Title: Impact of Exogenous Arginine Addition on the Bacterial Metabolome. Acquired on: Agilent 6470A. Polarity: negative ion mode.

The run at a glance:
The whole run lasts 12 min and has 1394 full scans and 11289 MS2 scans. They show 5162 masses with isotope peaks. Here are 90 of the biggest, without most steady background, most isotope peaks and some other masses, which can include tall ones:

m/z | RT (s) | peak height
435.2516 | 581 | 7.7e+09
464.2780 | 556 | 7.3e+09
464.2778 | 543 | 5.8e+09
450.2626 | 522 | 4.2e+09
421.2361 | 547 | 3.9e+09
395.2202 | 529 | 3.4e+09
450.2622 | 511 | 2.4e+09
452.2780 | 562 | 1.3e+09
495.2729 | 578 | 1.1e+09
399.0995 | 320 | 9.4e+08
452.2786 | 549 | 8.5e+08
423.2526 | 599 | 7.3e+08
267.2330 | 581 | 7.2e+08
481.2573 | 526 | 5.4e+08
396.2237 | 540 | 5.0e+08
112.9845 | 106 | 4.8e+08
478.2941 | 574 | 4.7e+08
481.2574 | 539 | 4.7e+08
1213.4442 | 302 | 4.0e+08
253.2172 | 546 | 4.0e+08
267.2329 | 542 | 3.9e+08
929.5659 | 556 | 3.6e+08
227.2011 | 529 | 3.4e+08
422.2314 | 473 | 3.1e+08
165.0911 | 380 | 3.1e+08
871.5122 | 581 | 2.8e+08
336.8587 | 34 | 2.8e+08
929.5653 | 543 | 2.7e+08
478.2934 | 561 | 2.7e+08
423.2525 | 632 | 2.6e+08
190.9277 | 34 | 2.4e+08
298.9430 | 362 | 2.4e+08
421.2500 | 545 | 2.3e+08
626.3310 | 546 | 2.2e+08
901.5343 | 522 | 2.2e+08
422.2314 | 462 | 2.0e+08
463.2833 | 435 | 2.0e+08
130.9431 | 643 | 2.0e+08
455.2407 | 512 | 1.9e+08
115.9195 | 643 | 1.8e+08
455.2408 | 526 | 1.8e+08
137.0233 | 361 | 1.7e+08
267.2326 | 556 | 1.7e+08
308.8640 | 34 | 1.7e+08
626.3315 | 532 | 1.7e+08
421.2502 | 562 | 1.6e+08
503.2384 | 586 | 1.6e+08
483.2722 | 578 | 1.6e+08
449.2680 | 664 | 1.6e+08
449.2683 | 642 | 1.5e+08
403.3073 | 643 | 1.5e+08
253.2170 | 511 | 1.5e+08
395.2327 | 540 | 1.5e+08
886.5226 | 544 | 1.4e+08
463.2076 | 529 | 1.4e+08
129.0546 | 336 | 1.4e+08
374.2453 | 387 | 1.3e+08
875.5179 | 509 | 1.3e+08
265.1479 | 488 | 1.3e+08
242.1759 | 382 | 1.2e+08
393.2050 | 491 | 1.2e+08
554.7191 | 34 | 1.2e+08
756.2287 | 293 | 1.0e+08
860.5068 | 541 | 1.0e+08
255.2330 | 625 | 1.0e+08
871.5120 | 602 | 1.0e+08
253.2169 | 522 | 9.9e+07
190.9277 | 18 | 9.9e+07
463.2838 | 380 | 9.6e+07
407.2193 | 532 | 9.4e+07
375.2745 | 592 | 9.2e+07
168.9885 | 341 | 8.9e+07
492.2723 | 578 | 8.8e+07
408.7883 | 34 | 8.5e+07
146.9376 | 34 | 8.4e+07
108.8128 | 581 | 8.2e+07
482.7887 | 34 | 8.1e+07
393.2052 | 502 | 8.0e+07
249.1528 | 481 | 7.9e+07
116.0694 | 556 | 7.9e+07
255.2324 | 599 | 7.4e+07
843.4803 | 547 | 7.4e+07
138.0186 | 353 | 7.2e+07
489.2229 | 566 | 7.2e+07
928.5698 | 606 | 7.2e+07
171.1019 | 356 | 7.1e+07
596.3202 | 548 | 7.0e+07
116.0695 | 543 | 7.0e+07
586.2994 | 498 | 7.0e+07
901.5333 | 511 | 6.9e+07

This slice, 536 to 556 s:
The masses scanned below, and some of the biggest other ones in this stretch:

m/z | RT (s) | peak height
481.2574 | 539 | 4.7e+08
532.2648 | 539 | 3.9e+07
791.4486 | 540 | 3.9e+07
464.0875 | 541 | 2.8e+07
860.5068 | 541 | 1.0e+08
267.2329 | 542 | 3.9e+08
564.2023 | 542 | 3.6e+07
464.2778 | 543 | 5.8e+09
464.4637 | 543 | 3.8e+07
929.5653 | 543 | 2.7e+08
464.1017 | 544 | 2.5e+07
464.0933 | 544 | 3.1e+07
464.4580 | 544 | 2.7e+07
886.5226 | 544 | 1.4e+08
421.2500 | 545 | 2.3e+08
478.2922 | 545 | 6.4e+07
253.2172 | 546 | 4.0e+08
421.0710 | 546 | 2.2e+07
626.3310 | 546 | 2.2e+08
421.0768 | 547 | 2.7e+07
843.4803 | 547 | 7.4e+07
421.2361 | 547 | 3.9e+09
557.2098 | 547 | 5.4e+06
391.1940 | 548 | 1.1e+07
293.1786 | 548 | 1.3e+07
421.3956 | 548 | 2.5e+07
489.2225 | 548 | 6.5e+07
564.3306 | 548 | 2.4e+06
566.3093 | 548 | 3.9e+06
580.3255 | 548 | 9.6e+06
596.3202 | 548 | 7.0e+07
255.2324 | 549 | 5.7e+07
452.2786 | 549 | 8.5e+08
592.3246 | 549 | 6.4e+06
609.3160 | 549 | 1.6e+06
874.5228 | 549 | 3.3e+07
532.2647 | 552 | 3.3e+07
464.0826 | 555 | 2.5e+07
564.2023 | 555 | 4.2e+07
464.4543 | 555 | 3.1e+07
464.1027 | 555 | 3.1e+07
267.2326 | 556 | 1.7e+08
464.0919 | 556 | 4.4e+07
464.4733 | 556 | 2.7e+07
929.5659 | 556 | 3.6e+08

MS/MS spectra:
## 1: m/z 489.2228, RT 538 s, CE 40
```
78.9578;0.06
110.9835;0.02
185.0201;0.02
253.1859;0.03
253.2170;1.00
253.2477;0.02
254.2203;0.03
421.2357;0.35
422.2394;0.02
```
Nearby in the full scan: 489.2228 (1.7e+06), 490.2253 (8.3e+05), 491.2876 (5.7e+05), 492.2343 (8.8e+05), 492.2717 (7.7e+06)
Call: A weak lead: LPA 17:1, C20H39O7P, [M-H+HCOONa]-. Another ion of the same compound would help confirm this.
Peaks:
- 78.9578 O3P-
- 253.2170 C16H29O2-
- 421.2357 C20H38O7P- loss of CHNaO2

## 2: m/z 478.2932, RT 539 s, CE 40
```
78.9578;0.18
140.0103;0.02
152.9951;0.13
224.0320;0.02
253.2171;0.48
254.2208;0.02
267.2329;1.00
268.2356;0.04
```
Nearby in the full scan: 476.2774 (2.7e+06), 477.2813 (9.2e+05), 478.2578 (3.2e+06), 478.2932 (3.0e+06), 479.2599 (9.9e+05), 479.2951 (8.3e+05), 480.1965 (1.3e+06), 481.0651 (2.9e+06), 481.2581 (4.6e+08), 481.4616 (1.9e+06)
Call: C23H45NO7P-; most likely C23H46NO7P as [M-H]-. No structure assigned. Likely class: Glycerophospholipids. The spectrum may be mixed.
Possible structures for C23H46NO7P [M-H]- (probability):
- CCCCCCCC=CCCCCCCCC(=O)OCC(O)COP(=O)(O)OCCNC (in silico), p=13%
- CCCCCCC1CC1CCCCCCCC(=O)OCC(O)COP(=O)(O)OCCNC (in silico), p=3%
- other, p=84%
Peaks:
- 78.9578 O3P-
- 152.9951 C3H6O5P-
- 253.2171 C16H29O2-
- 267.2329 C17H31O2-

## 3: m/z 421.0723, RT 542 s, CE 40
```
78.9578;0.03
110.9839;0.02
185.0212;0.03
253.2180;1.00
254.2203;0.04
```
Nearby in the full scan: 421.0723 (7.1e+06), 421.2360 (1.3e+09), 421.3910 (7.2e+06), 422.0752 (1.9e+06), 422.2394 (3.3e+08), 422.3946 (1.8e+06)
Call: Reads as multiply charged ion. Another ion of the same compound would help confirm this. The spectrum may be mixed.

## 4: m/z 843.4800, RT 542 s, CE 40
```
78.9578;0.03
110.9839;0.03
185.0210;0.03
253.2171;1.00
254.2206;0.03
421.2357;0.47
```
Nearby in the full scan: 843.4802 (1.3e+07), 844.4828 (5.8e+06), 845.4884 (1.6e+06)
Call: Elutes with scan 1, and together they fit one molecule, C20H39O7P, as [M-H+HCOONa]- there and [2M-H]- here. The ion is then C40H77O14P2-.
Peaks:
- 253.2171 C16H29O2-

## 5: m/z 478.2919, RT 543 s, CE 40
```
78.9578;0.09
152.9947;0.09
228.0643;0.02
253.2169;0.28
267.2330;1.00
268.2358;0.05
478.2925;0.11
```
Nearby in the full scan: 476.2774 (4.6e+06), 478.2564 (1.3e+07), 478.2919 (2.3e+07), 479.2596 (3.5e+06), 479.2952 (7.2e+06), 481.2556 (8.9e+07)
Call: C23H45NO7P-; most likely C23H46NO7P as [M-H]-. No structure assigned. Likely class: Glycerophospholipids.
Possible structures for C23H46NO7P [M-H]- (probability):
- CCCCCCCC=CCCCCCCCC(=O)OCC(O)COP(=O)(O)OCCNC (in silico), p=13%
- CCCCCCC1CC1CCCCCCCC(=O)OCC(O)COP(=O)(O)OCCNC (in silico), p=3%
- other, p=84%
Peaks:
- 78.9578 O3P-
- 152.9947 C3H6O5P-
- 253.2169 C16H29O2-
- 267.2330 C17H31O2-
- 478.2925 precursor

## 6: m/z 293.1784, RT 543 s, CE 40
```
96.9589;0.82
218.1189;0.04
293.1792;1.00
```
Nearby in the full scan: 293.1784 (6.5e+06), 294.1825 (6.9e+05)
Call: C14H29O4S-; most likely C14H30O4S as [M-H]-. No structure assigned. Likely class: Organic sulfuric acids and derivatives.
Possible structures for C14H30O4S [M-H]- (probability):
- sodium-tetradecyl-sulfate, CCCCC(CC)CCC(CC(C)C)OS(=O)(=O)O, p=30%
- Myristyl sulfate, CCCCCCCCCCCCCCOS(=O)(=O)O, p=9%
- tetradecan-3-yl hydrogen sulfate, CCCCCCCCCCCC(CC)OS(=O)(=O)O, p=5%
- 12-methyltridecyl hydrogen sulfate, CC(C)CCCCCCCCCCCOS(=O)(=O)O, p=5%
- 7-methyltridecyl hydrogen sulfate, CCCCCCC(C)CCCCCCOS(=O)(=O)O, p=4%
- other, p=47%
Peaks:
- 96.9589 HO4S-
- 293.1792 precursor

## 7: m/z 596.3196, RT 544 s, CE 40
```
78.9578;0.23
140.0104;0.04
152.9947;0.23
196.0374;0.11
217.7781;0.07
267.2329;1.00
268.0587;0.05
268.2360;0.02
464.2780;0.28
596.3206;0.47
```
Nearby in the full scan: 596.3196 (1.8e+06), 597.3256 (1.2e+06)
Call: Neutral losses: C5H8O4 to 464.2780.

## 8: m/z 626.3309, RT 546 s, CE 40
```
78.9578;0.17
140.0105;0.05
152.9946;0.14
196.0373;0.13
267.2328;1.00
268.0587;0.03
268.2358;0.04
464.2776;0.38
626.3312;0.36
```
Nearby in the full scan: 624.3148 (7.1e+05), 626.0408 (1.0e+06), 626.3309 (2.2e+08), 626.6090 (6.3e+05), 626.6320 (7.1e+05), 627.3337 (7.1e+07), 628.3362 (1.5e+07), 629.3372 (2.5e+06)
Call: C28H53NO12P-; most likely C28H54NO12P as [M-H]-. No structure assigned. Likely class: Glycerophospholipids.
Peaks:
- 78.9578 O3P-
- 140.0105 C2H7NO4P-
- 152.9946 C3H6O5P-
- 196.0373 C5H11NO5P-
- 267.2328 C17H31O2-
- 464.2776 C22H43NO7P-
- 626.3312 precursor

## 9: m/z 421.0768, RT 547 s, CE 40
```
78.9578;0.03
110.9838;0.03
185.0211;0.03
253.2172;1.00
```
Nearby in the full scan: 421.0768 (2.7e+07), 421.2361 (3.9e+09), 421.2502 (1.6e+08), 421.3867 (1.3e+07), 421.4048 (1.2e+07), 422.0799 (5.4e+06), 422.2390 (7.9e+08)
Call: Reads as multiply charged ion. Another ion of the same compound would help confirm this. The spectrum may be mixed.

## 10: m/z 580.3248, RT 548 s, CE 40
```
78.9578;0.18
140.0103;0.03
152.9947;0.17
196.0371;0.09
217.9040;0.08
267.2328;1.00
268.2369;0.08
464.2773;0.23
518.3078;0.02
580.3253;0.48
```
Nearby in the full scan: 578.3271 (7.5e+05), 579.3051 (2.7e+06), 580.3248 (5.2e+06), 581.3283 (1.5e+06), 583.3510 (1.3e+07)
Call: C27H51NO10P-; most likely C27H52NO10P as [M-H]-. No structure assigned.
Peaks:
- 78.9578 O3P-
- 152.9947 C3H6O5P-
- 196.0371 C5H11NO5P-
- 267.2328 C17H31O2-
- 464.2773 C22H43NO7P-
- 580.3253 precursor

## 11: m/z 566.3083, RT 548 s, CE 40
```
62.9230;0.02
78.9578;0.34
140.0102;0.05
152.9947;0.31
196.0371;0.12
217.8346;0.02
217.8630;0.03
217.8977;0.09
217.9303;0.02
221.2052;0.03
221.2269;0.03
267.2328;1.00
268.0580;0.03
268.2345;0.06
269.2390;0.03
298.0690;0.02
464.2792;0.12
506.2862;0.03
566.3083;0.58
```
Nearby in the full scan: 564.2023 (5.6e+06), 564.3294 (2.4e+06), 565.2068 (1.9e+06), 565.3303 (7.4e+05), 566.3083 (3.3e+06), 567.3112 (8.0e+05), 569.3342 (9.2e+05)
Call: Best ion formula, uncertain: C26H49NO10P-. Likely class: Glycerophospholipids.
Peaks:
- 78.9578 O3P-
- 140.0102 C2H7NO4P-
- 152.9947 C3H6O5P-
- 196.0371 C5H11NO5P-
- 267.2328 C17H31O2-
- 566.3083 precursor

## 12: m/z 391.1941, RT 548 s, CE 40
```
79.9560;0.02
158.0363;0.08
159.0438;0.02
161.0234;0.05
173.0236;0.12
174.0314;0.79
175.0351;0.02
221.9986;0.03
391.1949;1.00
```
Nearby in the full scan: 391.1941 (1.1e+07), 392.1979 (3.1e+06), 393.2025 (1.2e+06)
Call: Candidate ion formulas, none certain: C22H31O4S- 0.26.

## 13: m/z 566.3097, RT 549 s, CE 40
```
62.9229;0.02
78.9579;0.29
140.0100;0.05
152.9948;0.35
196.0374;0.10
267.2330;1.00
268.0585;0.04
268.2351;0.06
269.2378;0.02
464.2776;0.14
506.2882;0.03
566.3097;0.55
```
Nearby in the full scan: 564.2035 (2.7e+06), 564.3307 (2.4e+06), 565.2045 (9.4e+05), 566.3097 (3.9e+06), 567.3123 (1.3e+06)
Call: Best ion formula, uncertain: C26H49NO10P-. Likely class: Glycerophospholipids.
Peaks:
- 78.9579 O3P-
- 140.0100 C2H7NO4P-
- 152.9948 C3H6O5P-
- 196.0374 C5H11NO5P-
- 267.2330 C17H31O2-
- 464.2776 C22H43NO7P-
- 566.3097 precursor

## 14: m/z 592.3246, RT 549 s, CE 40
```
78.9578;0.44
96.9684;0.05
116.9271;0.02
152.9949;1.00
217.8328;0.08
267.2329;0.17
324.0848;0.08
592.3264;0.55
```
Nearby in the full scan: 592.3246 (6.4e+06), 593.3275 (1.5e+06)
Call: C28H51NO10P-; most likely C28H52NO10P as [M-H]-. No structure assigned. Likely class: Glycerophospholipids.
Possible structures for C28H52NO10P [M-H]- (probability):
- CCCCCCCC=CCCCCCCCC(=O)OCC(O)COP(=O)(O)OCC(NC(=O)CCCC)C(=O)O, p=45%
- CCCCCCCC=CCCCCCCCC(=O)NC(COP(=O)(O)OCC(O)COC(=O)CCCC)C(=O)O, p=4%
- other, p=51%
Peaks:
- 78.9578 O3P-
- 96.9684 H2O4P-
- 152.9949 C3H6O5P-
- 267.2329 C17H31O2-
- 592.3264 precursor

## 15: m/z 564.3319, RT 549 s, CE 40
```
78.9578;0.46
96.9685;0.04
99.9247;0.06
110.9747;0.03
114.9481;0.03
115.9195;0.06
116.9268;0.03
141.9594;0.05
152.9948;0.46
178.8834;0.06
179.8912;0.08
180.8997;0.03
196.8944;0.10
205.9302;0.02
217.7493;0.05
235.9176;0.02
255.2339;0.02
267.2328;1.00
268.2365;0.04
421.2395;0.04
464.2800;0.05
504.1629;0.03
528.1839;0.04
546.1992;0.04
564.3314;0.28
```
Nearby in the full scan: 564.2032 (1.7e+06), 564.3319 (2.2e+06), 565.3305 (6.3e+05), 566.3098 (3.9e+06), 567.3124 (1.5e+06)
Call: Likely the lipid LPS 21:1 (C27H52NO9P, [M-H]-).
Peaks:
- 78.9578 O3P-
- 152.9948 C3H6O5P-
- 267.2328 C17H31O2-
- 564.3314 precursor

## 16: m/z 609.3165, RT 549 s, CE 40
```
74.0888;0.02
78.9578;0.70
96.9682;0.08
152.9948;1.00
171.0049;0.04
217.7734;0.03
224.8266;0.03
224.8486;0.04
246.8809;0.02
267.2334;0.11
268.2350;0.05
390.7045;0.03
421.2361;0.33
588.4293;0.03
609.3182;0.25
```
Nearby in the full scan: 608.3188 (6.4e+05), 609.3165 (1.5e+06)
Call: Candidate ion formulas, none certain: C32H50O9P- 0.37.

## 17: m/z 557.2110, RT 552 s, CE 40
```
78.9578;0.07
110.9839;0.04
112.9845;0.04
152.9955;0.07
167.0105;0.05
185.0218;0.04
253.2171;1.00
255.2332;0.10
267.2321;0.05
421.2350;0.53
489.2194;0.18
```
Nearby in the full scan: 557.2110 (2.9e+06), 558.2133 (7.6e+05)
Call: Candidate ion formulas, none certain: C21H38N2O13P- 0.12.

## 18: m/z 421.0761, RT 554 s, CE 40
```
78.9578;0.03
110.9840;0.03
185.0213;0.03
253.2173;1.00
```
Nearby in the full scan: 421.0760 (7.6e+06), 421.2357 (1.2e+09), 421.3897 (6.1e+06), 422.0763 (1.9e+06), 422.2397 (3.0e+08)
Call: Reads as multiply charged ion. Another ion of the same compound would help confirm this. The spectrum may be mixed.

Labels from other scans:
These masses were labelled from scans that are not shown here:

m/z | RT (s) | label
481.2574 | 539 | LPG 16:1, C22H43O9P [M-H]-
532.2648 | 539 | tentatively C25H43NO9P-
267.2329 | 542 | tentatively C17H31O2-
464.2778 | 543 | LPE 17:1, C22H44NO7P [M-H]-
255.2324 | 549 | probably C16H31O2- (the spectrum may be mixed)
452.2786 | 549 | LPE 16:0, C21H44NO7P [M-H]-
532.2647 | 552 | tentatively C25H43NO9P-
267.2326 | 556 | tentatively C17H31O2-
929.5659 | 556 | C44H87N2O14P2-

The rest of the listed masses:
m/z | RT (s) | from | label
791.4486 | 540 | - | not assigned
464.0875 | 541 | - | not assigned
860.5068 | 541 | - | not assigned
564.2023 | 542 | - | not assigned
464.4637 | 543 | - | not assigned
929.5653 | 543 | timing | probably [2M-H]- of the molecule that gives 464.2778 (LPE 17:1)
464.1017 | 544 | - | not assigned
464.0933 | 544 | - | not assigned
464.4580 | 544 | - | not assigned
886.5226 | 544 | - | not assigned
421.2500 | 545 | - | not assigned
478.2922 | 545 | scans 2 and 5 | probably C23H46NO7P [M-H]- (the spectrum may be mixed)
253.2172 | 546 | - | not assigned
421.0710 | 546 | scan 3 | probably a multiply charged ion
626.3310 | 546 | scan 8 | probably C28H54NO12P [M-H]-
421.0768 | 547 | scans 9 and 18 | probably a multiply charged ion
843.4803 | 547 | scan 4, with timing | probably [2M-H]- of the molecule that gives 489.2225 (tentatively LPA 17:1)
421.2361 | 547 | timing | probably [M-H]- of the molecule that gives 489.2225 (tentatively LPA 17:1)
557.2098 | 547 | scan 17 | not assigned
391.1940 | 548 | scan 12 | not assigned
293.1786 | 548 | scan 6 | probably C14H30O4S [M-H]-
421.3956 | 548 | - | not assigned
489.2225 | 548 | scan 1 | tentatively LPA 17:1, C20H39O7P [M-H+HCOONa]-
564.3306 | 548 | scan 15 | likely LPS 21:1, C27H52NO9P [M-H]-
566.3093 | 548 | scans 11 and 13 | tentatively C26H49NO10P-
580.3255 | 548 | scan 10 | probably C27H52NO10P [M-H]-
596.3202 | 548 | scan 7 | not assigned
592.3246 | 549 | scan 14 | probably C28H52NO10P [M-H]-
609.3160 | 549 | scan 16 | not assigned
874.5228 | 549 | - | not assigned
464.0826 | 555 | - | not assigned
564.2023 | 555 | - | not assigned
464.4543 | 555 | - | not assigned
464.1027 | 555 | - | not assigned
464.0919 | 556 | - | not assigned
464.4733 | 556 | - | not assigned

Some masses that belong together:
- At 543 s, 2 masses probably come from one molecule, LPE 17:1 (C22H44NO7P): 464.2778 [M-H]- and 929.5653 [2M-H]-.
- At 548 s, 3 masses probably come from one molecule, tentatively LPA 17:1 (C20H39O7P): 489.2225 [M-H+HCOONa]-, 421.2361 [M-H]- and 843.4803 [2M-H]-.